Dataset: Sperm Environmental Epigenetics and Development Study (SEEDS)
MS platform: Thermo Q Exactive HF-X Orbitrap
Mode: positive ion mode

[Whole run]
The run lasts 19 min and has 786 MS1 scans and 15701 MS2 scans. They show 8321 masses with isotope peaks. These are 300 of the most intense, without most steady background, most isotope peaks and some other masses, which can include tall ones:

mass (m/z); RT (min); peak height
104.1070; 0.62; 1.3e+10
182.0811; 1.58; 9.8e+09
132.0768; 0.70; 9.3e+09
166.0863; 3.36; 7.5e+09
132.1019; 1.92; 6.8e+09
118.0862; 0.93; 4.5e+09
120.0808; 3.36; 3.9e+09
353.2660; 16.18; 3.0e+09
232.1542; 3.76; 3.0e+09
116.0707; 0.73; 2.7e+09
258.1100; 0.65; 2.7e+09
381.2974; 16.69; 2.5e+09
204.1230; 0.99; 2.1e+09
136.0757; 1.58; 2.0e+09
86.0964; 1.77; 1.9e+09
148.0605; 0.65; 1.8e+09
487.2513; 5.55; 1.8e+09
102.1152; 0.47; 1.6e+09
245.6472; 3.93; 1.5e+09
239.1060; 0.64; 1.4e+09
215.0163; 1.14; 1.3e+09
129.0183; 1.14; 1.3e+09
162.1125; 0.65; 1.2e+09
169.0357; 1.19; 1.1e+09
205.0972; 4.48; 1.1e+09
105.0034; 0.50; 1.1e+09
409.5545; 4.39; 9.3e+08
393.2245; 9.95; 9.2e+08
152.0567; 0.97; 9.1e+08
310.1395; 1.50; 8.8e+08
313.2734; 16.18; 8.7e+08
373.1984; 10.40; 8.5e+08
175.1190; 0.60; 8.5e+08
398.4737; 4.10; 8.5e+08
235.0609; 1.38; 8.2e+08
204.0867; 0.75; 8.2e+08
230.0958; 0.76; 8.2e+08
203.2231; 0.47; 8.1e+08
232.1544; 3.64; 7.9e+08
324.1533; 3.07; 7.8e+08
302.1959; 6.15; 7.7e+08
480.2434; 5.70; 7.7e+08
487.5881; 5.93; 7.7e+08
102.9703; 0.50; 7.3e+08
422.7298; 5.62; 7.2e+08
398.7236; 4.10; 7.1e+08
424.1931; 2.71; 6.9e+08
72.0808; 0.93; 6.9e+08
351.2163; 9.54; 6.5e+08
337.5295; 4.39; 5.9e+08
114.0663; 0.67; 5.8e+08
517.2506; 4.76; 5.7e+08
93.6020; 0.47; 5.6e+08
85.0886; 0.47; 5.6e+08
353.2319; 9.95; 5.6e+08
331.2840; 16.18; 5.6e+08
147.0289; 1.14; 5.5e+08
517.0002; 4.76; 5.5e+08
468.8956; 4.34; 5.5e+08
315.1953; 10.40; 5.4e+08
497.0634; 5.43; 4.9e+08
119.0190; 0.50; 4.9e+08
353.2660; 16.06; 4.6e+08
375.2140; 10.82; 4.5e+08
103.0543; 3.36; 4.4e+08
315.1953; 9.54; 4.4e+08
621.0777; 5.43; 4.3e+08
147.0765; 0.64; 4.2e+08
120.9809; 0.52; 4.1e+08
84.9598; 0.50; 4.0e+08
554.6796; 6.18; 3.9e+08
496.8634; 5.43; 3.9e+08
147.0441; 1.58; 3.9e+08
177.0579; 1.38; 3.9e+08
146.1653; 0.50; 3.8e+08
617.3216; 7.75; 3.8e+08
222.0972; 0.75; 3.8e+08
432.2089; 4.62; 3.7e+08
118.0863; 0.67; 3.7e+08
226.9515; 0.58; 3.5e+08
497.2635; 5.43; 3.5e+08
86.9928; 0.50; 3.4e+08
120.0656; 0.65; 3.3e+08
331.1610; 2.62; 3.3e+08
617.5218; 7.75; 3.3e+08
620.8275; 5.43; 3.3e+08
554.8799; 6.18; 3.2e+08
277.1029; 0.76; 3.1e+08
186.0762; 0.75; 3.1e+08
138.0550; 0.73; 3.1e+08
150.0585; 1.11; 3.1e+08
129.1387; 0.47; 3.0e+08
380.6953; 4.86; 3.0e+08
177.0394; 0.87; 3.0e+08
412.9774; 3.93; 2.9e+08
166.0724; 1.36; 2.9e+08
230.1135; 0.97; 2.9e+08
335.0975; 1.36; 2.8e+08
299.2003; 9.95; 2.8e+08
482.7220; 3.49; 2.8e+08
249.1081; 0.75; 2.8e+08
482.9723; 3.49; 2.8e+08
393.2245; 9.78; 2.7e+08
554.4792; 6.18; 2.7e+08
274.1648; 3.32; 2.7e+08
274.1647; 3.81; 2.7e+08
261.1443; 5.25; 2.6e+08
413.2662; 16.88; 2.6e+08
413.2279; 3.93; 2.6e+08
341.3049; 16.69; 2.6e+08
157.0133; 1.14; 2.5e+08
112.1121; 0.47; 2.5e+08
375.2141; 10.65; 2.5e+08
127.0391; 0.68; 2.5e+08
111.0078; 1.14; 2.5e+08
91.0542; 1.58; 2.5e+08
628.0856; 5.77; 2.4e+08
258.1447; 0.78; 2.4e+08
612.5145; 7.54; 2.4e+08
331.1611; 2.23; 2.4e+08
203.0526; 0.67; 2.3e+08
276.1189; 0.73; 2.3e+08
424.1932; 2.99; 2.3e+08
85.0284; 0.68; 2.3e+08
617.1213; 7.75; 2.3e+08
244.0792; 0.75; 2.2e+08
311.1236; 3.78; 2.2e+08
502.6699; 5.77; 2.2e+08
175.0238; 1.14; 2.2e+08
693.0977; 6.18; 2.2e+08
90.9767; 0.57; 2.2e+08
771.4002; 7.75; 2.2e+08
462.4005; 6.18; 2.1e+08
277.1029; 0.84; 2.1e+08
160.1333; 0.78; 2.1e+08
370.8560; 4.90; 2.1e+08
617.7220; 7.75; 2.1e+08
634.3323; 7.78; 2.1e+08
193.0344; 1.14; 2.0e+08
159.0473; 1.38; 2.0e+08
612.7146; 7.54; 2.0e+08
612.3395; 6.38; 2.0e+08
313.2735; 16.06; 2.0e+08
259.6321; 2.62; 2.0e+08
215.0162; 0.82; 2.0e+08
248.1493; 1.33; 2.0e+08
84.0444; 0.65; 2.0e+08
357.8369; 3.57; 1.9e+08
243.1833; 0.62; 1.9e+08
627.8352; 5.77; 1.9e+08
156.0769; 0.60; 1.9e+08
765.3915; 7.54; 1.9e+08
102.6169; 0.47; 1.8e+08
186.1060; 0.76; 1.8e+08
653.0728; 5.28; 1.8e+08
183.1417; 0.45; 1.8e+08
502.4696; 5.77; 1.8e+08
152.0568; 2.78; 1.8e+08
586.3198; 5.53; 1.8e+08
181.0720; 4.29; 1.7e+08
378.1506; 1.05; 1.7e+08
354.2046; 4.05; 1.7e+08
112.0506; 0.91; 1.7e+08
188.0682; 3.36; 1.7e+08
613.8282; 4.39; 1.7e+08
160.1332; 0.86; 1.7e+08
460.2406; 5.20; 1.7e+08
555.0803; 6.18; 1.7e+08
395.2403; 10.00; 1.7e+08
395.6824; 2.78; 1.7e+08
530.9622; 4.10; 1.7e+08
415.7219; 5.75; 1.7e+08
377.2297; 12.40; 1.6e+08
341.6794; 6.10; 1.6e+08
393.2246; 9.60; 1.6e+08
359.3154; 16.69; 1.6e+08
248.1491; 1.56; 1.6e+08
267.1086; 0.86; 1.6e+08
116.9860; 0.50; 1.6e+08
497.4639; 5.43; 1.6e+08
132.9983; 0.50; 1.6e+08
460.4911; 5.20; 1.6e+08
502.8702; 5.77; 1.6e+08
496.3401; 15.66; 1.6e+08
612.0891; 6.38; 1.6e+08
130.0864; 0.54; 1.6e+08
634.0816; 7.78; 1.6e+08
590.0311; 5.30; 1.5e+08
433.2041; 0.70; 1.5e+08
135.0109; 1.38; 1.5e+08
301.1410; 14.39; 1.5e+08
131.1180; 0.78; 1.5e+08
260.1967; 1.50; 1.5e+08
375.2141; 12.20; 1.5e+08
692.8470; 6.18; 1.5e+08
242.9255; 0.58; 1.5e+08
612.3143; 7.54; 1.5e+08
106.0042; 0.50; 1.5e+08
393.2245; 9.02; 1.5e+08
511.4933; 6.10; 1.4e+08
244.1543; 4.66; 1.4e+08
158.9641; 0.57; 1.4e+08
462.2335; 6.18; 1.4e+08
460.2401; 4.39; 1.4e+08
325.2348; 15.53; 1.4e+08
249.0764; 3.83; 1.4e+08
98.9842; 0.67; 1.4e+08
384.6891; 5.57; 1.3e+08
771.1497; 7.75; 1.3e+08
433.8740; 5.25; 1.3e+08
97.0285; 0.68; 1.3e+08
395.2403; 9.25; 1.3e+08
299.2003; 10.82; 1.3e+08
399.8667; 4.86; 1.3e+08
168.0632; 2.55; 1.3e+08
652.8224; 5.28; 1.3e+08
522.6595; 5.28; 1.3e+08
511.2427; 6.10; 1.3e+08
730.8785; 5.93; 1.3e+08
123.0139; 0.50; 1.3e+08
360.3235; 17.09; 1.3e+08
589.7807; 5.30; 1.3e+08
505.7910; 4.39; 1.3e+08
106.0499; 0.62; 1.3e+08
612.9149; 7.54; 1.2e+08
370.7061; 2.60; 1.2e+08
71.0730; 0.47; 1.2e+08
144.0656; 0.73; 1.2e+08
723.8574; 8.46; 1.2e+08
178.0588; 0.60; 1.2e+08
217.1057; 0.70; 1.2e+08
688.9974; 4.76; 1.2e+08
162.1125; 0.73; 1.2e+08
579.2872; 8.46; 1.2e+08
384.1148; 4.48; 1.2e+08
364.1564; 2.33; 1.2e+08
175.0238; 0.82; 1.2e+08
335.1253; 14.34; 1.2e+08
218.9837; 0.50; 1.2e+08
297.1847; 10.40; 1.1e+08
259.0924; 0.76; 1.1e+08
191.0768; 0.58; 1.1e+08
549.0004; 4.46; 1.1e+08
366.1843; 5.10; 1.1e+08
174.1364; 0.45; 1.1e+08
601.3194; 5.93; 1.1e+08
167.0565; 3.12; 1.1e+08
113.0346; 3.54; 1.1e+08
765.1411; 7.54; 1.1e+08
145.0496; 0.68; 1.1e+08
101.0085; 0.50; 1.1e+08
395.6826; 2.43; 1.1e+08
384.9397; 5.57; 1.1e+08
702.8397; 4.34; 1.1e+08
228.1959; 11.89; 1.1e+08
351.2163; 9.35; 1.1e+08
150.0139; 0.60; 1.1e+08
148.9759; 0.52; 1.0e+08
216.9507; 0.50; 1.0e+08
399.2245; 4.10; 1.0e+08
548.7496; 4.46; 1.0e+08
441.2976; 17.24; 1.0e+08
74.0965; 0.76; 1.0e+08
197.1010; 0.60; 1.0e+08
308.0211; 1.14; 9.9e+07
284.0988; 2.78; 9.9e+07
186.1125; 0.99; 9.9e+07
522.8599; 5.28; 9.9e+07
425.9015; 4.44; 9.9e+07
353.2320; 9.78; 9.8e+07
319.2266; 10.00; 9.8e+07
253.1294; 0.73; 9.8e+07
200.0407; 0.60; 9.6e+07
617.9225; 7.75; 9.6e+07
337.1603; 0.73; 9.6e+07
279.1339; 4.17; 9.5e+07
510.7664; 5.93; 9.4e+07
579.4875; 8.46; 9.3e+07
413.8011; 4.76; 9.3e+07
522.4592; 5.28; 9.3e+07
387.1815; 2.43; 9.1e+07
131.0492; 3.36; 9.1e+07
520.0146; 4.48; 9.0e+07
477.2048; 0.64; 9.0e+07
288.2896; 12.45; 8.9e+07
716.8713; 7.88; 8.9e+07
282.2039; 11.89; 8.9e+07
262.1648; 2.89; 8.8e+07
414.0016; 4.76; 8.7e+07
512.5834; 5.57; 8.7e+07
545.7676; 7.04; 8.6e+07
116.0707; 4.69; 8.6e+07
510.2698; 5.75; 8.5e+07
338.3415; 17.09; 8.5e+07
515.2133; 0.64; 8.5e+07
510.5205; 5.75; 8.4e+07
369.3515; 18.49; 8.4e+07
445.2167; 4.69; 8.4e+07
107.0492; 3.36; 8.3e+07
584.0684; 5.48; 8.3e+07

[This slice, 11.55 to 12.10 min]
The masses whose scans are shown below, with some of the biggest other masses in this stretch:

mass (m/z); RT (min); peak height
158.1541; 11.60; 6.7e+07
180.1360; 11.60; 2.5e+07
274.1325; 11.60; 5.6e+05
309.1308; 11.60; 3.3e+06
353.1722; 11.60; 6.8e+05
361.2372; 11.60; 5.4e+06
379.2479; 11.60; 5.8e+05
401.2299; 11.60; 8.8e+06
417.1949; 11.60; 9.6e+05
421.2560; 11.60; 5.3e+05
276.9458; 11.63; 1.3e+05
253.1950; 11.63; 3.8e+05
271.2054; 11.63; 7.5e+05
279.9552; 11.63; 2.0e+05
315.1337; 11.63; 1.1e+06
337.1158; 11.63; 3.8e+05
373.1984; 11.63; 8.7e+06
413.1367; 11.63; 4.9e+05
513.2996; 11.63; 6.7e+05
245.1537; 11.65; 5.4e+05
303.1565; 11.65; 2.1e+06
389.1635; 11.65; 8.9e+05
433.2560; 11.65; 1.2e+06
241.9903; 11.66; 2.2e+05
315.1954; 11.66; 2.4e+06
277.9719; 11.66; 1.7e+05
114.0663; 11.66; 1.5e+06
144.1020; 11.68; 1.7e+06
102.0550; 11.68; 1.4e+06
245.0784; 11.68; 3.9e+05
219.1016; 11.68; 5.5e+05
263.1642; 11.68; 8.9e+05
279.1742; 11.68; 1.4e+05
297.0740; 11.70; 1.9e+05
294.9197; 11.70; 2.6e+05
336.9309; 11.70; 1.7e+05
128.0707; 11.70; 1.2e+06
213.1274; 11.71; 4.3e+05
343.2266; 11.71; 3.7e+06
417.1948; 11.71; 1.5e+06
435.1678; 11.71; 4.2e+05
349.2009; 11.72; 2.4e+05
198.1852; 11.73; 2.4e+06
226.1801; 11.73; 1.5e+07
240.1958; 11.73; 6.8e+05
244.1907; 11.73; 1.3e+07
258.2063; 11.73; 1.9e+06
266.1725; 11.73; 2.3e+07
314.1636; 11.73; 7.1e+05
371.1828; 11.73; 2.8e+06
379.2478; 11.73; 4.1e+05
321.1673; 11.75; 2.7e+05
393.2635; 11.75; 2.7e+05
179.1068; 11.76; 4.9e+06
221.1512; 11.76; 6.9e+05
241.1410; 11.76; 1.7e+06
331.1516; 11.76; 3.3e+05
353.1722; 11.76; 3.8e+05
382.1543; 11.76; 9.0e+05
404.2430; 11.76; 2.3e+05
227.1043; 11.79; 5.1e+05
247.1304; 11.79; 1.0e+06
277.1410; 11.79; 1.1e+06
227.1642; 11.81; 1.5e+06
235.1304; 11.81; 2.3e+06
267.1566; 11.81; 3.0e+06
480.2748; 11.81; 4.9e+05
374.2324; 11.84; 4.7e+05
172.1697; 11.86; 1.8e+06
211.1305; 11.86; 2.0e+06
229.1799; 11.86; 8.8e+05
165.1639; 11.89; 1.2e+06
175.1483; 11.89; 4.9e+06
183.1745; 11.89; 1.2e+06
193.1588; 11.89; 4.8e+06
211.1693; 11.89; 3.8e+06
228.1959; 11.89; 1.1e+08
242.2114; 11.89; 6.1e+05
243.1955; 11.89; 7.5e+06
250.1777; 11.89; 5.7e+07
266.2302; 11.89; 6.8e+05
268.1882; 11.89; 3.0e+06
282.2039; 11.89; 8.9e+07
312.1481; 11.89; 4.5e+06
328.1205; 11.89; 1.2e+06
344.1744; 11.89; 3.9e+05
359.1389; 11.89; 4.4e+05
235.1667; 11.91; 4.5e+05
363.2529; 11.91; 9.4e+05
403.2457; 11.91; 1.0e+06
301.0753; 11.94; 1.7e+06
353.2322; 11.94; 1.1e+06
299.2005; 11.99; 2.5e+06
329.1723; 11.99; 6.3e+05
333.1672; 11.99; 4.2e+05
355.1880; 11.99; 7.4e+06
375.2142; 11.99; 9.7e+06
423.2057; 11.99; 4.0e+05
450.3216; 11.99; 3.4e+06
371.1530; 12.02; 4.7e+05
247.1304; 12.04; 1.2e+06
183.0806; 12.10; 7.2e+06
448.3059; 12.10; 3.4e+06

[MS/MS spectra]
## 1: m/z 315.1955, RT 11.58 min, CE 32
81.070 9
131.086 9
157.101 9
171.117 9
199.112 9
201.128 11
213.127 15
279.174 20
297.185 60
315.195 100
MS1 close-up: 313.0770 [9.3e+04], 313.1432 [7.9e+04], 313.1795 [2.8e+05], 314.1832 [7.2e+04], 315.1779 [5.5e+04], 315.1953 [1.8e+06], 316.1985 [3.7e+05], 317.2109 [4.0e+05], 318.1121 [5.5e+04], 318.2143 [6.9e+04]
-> The ion is C20H27O3+. (p = 1.00).
Peak assignments: 315.195: C20H27O3+ (precursor); 297.185: C20H25O2+ (H2O lost); 279.174: C20H23O+ (2 H2O lost); 213.127: C15H17O+; 201.128: C14H17O+; 199.112: C14H15O+; 171.117: C13H15+; 157.101: C12H13+; 131.086: C10H11+; 81.070: C6H9+

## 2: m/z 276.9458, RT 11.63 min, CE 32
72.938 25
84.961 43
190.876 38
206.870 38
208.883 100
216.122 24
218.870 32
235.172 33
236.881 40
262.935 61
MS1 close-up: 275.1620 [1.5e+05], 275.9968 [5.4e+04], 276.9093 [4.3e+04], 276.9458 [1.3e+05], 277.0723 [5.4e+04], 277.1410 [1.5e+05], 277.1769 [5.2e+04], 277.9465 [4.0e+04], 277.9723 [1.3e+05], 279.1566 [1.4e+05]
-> Likely inorganic or metal-containing ion. (p = 0.65) The spectrum may be mixed.

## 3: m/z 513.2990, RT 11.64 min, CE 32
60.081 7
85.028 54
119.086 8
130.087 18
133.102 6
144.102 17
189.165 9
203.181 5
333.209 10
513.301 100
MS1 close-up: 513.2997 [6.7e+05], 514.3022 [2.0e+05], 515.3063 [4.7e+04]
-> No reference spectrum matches. No confident formula. Fragments with one fitting formula: 144.102 C7H14NO2+, 130.087 C6H12NO2+, 119.086 C9H11+, 85.028 C4H5O2+, 60.081 C3H10N+. Commonly read as 85.028 (the acylcarnitine marker), though other structures fit.

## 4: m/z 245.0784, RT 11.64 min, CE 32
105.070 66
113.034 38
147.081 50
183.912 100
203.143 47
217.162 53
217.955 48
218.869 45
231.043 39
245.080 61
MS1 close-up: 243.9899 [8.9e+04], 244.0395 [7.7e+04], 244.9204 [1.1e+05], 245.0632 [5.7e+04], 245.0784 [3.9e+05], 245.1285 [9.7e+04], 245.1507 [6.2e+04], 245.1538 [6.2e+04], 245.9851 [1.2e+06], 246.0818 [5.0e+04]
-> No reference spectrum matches. No confident formula. Fragments with one fitting formula: 113.034 C4H5N2O2+, 105.070 C8H9+. The spectrum may be mixed.

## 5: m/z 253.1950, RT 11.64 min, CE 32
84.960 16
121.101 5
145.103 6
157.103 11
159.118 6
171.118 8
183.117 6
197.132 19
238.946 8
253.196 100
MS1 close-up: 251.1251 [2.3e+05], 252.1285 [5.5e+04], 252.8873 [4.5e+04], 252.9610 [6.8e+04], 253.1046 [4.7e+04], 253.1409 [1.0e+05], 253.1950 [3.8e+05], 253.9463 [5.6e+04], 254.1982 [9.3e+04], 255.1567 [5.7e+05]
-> Ion formula probably C19H25+.

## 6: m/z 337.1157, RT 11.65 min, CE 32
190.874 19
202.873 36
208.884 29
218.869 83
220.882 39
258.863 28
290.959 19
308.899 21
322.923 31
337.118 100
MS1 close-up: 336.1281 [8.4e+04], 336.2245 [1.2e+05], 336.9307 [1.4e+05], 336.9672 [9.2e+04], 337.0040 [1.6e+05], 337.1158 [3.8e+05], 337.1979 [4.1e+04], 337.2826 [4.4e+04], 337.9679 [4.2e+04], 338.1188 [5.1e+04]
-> The ion is C17H18N2NaO4+. This ion alone may not settle the call. Some main peaks are unassigned, so the spectrum may be mixed. The spectrum may be mixed.

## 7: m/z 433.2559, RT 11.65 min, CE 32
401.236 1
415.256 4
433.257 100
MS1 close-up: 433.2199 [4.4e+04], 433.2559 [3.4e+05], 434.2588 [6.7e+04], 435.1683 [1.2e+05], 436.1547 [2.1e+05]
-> Ion formula probably C23H38NaO6+. This scan alone may not settle the call.

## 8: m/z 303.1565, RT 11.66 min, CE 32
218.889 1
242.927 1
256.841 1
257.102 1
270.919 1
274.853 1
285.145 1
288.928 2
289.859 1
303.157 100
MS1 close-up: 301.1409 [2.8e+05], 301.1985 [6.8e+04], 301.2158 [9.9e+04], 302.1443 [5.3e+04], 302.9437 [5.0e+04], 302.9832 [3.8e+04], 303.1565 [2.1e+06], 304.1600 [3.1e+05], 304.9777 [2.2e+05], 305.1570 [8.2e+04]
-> Ion formula probably C16H24NaO4+. This scan alone may not settle the call.

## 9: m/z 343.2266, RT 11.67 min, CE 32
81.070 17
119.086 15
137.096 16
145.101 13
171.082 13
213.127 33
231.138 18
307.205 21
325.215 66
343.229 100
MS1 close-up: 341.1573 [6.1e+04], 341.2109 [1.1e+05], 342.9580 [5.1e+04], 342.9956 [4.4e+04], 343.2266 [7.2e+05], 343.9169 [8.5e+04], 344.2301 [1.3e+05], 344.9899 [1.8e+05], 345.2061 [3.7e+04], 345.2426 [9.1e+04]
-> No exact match. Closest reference: a known compound, CCCCC=CC=CC1=C(C=CCCCCC(=O)O)CCC1=O ([M+H]+ 317.2111), shifted by +26.0157 (+C2H2). So [M+H]+ of C22H30O3. The formula is firmer than the structure.
Peak assignments: 343.229: C22H31O3+ (precursor); 325.215: C22H29O2+ (H2O lost); 307.205: C22H27O+ (2 H2O lost); 213.127: C15H17O+; 171.082: C12H11O+; 145.101: C11H13+; 119.086: C9H11+; 81.070: C6H9+

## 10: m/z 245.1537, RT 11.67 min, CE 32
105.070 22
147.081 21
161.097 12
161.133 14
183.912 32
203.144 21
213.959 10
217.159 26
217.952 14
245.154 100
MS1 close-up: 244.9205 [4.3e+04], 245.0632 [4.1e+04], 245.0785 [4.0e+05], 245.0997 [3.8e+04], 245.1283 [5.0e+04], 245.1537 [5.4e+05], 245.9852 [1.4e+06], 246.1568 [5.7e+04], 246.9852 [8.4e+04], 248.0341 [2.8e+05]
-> The ion is C16H21O2+. (p = 0.99) The spectrum may be mixed.
Peak assignments: 245.154: C16H21O2+ (precursor); 217.159: C15H21O+ (CO lost); 203.144: C14H19O+ (C2H2O lost); 161.133: C12H17+ (C4H4O2 lost); 161.097: C11H13O+ (C5H8O lost); 147.081: C10H11O+ (C6H10O lost); 105.070: C8H9+

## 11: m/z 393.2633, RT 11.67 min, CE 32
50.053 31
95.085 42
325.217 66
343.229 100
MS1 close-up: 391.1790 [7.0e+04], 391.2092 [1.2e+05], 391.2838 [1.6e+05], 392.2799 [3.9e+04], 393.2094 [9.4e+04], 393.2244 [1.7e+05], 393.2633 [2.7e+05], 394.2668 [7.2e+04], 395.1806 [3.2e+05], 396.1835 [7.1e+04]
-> Ion formula probably C23H37O5+.

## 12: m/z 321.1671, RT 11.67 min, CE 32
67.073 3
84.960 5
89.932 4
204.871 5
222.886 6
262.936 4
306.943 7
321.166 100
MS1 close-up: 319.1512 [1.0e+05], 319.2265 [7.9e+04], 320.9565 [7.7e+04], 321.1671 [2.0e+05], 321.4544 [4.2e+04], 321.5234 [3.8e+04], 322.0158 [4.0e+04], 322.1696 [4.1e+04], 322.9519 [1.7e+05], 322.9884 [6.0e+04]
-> Ion formula probably C16H26NaO5+. This scan alone may not settle the call.

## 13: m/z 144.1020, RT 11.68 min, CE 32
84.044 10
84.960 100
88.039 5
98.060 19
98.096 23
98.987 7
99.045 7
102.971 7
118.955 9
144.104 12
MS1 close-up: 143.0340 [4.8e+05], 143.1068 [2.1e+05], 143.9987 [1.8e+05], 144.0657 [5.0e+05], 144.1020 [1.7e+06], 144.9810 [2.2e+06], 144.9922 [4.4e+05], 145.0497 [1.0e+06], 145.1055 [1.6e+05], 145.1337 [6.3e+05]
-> The ion is C7H14NO2+. Some main peaks are unassigned, so the spectrum may be mixed.

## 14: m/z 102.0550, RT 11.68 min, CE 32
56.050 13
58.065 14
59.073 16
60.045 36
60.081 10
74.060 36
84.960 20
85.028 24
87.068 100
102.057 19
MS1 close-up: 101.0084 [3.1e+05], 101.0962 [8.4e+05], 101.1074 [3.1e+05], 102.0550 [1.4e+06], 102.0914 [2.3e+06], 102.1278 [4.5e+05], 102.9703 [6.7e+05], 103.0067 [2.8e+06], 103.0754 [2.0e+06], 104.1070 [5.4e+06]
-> Likely formula C4H7NO2 ([M+H]+, ion C4H8NO2+). The spectrum may be mixed.

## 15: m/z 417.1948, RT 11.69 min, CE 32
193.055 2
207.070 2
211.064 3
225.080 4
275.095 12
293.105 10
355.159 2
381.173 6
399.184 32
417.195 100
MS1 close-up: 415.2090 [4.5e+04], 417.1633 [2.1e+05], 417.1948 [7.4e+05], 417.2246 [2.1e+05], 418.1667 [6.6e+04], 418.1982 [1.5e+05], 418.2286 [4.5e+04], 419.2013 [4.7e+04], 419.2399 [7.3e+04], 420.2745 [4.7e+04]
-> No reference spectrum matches. No confident formula. Neutral losses: H2O to 399.184, 2 H2O to 381.173.

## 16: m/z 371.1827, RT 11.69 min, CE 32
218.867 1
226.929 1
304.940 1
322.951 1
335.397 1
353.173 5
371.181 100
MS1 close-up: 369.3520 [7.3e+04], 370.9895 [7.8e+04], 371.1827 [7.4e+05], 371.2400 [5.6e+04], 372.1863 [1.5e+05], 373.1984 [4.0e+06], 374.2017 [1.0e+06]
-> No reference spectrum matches. Tentative formulas, best first: C20H28NaO5+, score 0.38. Neutral losses: H2O to 353.173.

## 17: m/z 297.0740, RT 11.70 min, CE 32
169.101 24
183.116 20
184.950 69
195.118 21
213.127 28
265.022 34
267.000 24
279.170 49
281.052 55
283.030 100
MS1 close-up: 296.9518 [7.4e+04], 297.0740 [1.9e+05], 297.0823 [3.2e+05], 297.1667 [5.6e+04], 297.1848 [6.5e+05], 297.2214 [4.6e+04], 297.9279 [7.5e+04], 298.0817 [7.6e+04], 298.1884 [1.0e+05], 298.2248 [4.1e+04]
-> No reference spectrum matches. No confident formula. Fragments with one fitting formula: 169.101 C13H13+. The spectrum may be mixed.

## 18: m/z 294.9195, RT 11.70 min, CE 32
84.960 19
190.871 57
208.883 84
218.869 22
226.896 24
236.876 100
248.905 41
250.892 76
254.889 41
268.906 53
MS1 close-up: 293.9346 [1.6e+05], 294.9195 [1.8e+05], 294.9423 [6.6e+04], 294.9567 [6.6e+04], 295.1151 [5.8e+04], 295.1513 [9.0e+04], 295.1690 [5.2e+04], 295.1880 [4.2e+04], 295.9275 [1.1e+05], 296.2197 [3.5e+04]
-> Likely inorganic or metal-containing ion. (p = 0.80) The spectrum may be mixed.

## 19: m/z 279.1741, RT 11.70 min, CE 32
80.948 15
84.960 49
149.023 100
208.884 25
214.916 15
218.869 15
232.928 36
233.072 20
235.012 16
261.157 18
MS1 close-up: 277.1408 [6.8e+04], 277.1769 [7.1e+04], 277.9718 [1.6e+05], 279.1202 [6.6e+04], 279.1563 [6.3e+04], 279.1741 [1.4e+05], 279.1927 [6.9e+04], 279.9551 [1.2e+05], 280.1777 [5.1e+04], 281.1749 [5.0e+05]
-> The ion is C20H23O+. This scan alone may not settle the call. Some main peaks are unassigned, so the spectrum may be mixed. The spectrum may be mixed.

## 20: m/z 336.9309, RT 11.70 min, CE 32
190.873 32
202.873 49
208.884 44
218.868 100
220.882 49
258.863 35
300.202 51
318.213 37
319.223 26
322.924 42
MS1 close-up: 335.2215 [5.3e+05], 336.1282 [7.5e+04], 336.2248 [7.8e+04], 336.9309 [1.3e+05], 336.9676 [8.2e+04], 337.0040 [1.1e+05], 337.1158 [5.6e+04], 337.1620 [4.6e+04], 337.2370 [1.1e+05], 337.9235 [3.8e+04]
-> Likely inorganic or metal-containing ion. (p = 0.80) The spectrum may be mixed.

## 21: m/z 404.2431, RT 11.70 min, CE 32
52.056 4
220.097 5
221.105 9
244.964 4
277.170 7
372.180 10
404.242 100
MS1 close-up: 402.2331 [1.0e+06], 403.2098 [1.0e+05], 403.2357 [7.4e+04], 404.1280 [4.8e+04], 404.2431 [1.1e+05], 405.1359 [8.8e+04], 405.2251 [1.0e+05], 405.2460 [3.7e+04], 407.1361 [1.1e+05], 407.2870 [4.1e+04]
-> The ion is C23H34NO5+. This scan alone may not settle the call.

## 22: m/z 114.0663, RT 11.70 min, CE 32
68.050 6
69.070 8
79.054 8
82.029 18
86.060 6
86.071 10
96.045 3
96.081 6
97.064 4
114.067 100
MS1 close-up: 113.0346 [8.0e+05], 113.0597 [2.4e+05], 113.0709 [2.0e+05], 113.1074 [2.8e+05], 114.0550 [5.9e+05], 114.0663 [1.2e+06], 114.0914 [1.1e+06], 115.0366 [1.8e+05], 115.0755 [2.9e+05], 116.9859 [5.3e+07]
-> The ion is C4H8N3O+. The spectrum may be mixed.

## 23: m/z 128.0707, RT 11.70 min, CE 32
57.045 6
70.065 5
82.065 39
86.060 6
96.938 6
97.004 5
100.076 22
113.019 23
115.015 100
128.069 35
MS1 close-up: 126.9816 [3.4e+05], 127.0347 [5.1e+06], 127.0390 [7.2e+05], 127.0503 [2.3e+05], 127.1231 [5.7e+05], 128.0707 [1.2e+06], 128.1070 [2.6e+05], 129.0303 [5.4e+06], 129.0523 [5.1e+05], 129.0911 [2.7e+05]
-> The ion is C6H10NO2+. Some main peaks are unassigned, so the spectrum may be mixed.

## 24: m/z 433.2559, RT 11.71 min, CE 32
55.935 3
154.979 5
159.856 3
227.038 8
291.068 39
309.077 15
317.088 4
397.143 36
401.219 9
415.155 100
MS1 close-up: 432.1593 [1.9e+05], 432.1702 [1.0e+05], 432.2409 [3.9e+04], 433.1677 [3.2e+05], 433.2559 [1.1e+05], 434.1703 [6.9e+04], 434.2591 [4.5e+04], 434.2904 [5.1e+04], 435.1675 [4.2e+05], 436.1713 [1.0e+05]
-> The ion is C23H38NaO6+. This scan alone may not settle the call. Some main peaks are unassigned, so the spectrum may be mixed. The spectrum may be mixed.

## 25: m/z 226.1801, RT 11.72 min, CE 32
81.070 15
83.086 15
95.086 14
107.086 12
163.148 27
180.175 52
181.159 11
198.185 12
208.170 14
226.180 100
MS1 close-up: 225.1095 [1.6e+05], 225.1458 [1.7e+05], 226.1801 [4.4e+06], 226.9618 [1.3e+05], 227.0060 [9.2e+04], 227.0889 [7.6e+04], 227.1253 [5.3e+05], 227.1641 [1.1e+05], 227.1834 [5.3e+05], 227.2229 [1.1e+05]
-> The ion is C13H24NO2+. Possibly formed in the source. (p = 1.00).
Peak assignments: 226.180: C13H24NO2+ (precursor); 208.170: C13H22NO+ (H2O lost); 198.185: C12H24NO+ (CO lost); 181.159: C12H21O+ (CH3NO lost); 180.175: C12H22N+ (CH2O2 lost); 163.148: C12H19+ (CH5NO2 lost); 107.086: C8H11+; 95.086: C7H11+; 83.086: C6H11+; 81.070: C6H9+

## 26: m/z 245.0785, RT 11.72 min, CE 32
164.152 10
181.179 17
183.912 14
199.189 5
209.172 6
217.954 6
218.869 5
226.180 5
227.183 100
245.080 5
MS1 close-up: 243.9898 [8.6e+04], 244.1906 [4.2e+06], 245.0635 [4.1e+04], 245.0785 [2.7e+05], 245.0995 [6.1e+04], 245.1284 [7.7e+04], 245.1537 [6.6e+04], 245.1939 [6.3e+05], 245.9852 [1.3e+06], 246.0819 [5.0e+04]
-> The ion is C12H14NaO4+. This ion alone may not settle the call. Some main peaks are unassigned, so the spectrum may be mixed. The spectrum may be mixed.

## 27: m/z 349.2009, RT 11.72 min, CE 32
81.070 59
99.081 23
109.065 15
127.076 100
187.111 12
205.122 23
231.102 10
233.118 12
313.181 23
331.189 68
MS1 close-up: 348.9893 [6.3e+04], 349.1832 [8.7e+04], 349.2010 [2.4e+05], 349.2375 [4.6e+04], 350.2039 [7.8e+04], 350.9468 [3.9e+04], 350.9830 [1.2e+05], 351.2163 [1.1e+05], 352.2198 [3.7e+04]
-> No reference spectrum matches. No confident formula. Fragments with one fitting formula: 127.076 C7H11O2+, 109.065 C7H9O+, 99.081 C6H11O+, 81.070 C6H9+.

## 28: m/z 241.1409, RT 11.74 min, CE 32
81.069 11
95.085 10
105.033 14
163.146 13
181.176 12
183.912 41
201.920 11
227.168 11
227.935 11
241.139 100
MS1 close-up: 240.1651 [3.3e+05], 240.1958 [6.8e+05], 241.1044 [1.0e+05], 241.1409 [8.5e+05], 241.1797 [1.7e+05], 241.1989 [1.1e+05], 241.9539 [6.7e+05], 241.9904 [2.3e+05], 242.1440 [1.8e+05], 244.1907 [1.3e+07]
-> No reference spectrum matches. No confident formula.

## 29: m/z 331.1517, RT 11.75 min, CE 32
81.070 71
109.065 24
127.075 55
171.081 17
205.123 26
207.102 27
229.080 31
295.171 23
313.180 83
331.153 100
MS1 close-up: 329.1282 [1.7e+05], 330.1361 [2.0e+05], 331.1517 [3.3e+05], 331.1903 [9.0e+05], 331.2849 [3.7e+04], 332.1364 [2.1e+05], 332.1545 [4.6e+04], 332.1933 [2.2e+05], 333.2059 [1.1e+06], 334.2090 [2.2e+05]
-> The ion is C17H24NaO5+. This ion alone may not settle the call. (p = 0.96) The spectrum may be mixed.
Peak assignments: 331.153: C17H24NaO5+ (precursor); 207.102: C12H15O3+; 205.123: C13H17O2+; 171.081: C12H11O+; 127.075: C7H11O2+; 109.065: C7H9O+; 81.070: C6H9+

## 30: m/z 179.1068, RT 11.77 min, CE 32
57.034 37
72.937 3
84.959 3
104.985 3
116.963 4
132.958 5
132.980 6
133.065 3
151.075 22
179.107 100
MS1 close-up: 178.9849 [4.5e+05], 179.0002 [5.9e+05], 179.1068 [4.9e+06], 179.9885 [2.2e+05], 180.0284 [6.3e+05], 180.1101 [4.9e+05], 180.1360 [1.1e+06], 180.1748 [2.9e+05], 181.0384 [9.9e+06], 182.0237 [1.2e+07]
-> Likely formula C11H14O2 ([M+H]+, ion C11H15O2+). (p = 0.90).
Peak assignments: 179.107: C11H15O2+ (precursor); 151.075: C9H11O2+ (C2H4 lost); 133.065: C9H9O+ (C2H6O lost); 57.034: C3H5O+
Ranked candidates for C11H14O2 [M+H]+: 1-(4-ethoxyphenyl)propan-1-one, CCOc1ccc(C(=O)CC)cc1, p=0.19; something else, p=0.81

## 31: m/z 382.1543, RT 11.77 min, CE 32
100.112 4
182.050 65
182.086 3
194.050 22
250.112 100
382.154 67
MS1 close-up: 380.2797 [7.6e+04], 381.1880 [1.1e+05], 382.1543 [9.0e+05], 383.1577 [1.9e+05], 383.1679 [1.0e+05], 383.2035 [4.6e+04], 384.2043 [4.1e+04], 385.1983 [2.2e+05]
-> Likely CSc1nc(NCC=C(C)C)c2ncn(C3OC(CO)C(O)C3O)c2n1 (C16H23N5O4S, [M+H]+). (p = 0.77). Likely class: Purine nucleosides.
Peak assignments: 382.154: C16H24N5O4S+ (precursor); 250.112: C11H16N5S+; 194.050: C7H8N5S+; 182.050: C6H8N5S+; 100.112: C6H14N+
Ranked candidates for C16H23N5O4S [M+H]+: CSc1nc(NCC=C(C)C)c2ncn(C3OC(CO)C(O)C3O)c2n1, p=0.77; something else, p=0.23

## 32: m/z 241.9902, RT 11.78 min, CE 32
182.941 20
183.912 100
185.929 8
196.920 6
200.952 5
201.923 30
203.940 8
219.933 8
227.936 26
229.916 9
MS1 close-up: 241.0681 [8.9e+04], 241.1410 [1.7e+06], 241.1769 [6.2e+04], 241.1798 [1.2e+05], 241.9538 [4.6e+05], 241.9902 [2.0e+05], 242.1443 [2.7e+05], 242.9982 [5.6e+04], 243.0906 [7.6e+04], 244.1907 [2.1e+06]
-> Likely inorganic or metal-containing ion. (p = 0.80) The spectrum may be mixed.

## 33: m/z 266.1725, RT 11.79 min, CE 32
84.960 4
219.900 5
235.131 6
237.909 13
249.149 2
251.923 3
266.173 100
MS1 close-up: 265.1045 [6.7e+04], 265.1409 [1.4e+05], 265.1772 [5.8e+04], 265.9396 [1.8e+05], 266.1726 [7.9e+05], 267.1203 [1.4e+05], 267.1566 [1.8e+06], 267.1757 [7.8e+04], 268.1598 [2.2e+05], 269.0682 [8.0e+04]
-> Likely inorganic or metal-containing ion. This scan alone may not settle the call. (p = 0.78)

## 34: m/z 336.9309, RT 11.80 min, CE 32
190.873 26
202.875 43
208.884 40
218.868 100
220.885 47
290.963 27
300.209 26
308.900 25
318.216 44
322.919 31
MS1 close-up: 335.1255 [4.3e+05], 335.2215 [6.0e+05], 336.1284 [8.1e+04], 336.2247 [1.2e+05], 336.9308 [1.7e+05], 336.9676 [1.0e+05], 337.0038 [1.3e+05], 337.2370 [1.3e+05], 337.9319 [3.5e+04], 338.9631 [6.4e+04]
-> Likely inorganic or metal-containing ion. (p = 0.80) The spectrum may be mixed.

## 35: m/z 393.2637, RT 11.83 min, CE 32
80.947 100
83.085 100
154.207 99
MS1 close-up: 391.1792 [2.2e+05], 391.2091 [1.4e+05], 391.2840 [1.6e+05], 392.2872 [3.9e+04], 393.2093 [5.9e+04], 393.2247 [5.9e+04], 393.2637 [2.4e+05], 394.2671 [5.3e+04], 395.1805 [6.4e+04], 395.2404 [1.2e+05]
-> The ion is C23H37O5+. This scan alone may not settle the call.

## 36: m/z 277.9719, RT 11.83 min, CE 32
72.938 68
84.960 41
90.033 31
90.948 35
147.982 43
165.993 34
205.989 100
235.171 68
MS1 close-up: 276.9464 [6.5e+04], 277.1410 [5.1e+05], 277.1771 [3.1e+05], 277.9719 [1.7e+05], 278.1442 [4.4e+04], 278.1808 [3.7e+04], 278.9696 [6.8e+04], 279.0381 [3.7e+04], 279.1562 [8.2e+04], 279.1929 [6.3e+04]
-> Likely inorganic or metal-containing ion. This scan alone may not settle the call. (p = 0.78)

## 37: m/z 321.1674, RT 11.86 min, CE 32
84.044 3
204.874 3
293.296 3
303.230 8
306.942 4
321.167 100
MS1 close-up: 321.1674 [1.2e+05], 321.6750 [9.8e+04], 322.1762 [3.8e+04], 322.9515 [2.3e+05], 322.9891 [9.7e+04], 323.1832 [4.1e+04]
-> Ion formula probably C16H26NaO5+. This scan alone may not settle the call.

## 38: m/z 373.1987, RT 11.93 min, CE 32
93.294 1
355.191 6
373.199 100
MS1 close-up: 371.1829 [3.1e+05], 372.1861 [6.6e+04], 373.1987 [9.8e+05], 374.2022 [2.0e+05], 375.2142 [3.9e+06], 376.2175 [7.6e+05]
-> The ion is C20H30NaO5+. This scan alone may not settle the call.

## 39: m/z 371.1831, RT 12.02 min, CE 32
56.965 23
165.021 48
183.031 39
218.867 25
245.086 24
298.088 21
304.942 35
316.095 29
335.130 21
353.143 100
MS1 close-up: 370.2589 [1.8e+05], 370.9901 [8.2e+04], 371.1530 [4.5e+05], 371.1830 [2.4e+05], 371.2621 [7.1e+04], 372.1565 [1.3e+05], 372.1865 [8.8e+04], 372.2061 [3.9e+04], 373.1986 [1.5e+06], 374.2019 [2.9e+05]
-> Ion formula probably C20H28NaO5+. This scan alone may not settle the call. The spectrum may be mixed.

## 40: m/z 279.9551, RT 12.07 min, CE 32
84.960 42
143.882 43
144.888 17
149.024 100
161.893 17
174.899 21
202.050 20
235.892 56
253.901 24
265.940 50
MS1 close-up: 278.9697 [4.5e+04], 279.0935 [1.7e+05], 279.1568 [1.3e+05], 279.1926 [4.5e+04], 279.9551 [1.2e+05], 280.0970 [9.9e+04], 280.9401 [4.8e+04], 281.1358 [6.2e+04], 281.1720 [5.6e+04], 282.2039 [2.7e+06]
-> Likely inorganic or metal-containing ion. (p = 0.80)

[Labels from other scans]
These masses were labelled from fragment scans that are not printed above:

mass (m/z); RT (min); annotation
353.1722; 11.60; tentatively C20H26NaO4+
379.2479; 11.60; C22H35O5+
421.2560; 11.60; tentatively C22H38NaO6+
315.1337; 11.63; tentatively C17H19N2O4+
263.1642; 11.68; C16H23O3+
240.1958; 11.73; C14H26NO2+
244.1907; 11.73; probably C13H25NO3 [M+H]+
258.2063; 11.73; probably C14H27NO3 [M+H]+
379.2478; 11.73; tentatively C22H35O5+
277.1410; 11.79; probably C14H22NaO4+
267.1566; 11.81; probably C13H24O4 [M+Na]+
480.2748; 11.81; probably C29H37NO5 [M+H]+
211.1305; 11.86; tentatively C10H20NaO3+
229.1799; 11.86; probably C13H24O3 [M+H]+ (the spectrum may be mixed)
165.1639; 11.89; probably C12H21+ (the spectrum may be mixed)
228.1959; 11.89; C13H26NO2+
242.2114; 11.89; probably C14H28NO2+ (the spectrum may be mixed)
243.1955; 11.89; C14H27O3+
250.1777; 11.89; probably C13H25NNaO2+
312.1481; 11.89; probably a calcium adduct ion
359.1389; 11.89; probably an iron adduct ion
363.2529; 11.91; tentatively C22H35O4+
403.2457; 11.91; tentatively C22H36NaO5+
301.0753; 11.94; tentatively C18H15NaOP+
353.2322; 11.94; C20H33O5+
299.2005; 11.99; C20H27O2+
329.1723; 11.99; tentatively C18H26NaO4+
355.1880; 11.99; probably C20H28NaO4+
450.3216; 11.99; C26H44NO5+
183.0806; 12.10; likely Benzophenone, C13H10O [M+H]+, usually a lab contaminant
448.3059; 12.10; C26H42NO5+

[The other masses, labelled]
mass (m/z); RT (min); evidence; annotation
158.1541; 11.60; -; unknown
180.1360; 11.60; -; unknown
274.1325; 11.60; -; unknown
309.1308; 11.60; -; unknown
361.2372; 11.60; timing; probably [M+H-H2O]+ of the molecule that gives 379.2479 (C22H34O5)
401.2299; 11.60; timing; probably [M+Na]+ of the molecule that gives 379.2479 (C22H34O5)
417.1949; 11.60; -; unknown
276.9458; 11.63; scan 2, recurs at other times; probably an inorganic or metal-containing ion (perhaps background, or a peak's tail)
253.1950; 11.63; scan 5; tentatively C19H25+
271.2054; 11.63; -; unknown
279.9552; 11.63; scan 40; probably an inorganic or metal-containing ion
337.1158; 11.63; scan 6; probably C17H18N2NaO4+ (the spectrum may be mixed)
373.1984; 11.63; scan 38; probably C20H30NaO5+
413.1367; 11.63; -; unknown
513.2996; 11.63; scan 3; unknown
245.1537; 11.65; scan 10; C16H21O2+ (the spectrum may be mixed)
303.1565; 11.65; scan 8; tentatively C16H24NaO4+
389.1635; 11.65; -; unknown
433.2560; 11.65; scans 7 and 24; tentatively C23H38NaO6+
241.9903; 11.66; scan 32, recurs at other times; probably an inorganic or metal-containing ion (perhaps background, or a peak's tail)
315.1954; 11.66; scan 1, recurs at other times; C20H27O3+ (perhaps background, or a peak's tail)
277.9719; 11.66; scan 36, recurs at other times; probably an inorganic or metal-containing ion (perhaps background, or a peak's tail)
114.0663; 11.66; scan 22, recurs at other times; probably C4H8N3O+ (the spectrum may be mixed) (perhaps background, or a peak's tail)
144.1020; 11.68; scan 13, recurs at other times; probably C7H14NO2+ (the spectrum may be mixed) (perhaps background, or a peak's tail)
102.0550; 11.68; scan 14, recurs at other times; probably C4H7NO2 [M+H]+ (the spectrum may be mixed) (perhaps background, or a peak's tail)
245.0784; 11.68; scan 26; probably C12H14NaO4+ (the spectrum may be mixed)
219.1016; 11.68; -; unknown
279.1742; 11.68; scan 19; probably C20H23O+ (the spectrum may be mixed)
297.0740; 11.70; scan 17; unknown
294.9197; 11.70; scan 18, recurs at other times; probably an inorganic or metal-containing ion (perhaps background, or a peak's tail)
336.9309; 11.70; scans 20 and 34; probably an inorganic or metal-containing ion
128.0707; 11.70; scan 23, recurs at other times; probably C6H10NO2+ (the spectrum may be mixed) (perhaps background, or a peak's tail)
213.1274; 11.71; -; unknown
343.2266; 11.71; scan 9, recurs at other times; probably C22H30O3 [M+H]+ (perhaps background, or a peak's tail)
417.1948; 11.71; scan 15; unknown
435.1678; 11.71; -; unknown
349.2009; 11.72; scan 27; unknown
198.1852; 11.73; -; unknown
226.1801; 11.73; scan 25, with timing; probably [M+H-H2O]+ of the molecule that gives 244.1907 (C13H25NO3)
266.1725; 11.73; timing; probably [M+Na]+ of the molecule that gives 244.1907 (C13H25NO3)
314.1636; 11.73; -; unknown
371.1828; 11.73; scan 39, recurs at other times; tentatively C20H28NaO5+ (the spectrum may be mixed) (perhaps background, or a peak's tail)
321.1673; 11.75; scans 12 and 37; tentatively C16H26NaO5+
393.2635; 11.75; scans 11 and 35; tentatively C23H37O5+
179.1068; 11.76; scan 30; probably C11H14O2 [M+H]+
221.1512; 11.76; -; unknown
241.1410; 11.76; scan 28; unknown
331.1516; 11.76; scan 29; probably C17H24NaO5+ (the spectrum may be mixed)
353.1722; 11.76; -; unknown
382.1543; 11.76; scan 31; likely CSc1nc(NCC=C(C)C)c2ncn(C3OC(CO)C(O)C3O)c2n1, C16H23N5O4S [M+H]+
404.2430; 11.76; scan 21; probably C23H34NO5+
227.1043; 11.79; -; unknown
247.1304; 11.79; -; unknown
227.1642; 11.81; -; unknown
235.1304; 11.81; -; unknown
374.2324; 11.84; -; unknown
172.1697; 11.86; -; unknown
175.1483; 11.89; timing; probably [M+H-2H2O]+ of the molecule that gives 228.1959 (C13H22O2)
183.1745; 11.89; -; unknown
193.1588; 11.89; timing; probably [M+H-H2O]+ of the molecule that gives 228.1959 (C13H22O2)
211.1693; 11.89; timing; probably [M+H-H2O]+ of the molecule that gives 229.1799 (C13H24O3)
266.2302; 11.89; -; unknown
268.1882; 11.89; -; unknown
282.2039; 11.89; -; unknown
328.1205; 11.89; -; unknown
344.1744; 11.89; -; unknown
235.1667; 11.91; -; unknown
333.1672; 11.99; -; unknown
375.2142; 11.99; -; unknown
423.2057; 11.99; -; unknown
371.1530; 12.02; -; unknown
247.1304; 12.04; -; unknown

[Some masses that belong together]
- At 11.60 min, 3 masses probably come from one molecule, C22H34O5: 379.2479 [M+H]+, 401.2299 [M+Na]+ and 361.2372 [M+H-H2O]+.
- At 11.73 min, 3 masses probably come from one molecule, C13H25NO3: 244.1907 [M+H]+, 266.1725 [M+Na]+ and 226.1801 [M+H-H2O]+.
- At 11.86 min, 2 masses probably come from one molecule, C13H24O3: 229.1799 [M+H]+ and 211.1693 [M+H-H2O]+.
- At 11.89 min, 3 masses probably come from one molecule, C13H22O2: 228.1959 [M+NH4]+, 193.1588 [M+H-H2O]+ and 175.1483 [M+H-2H2O]+.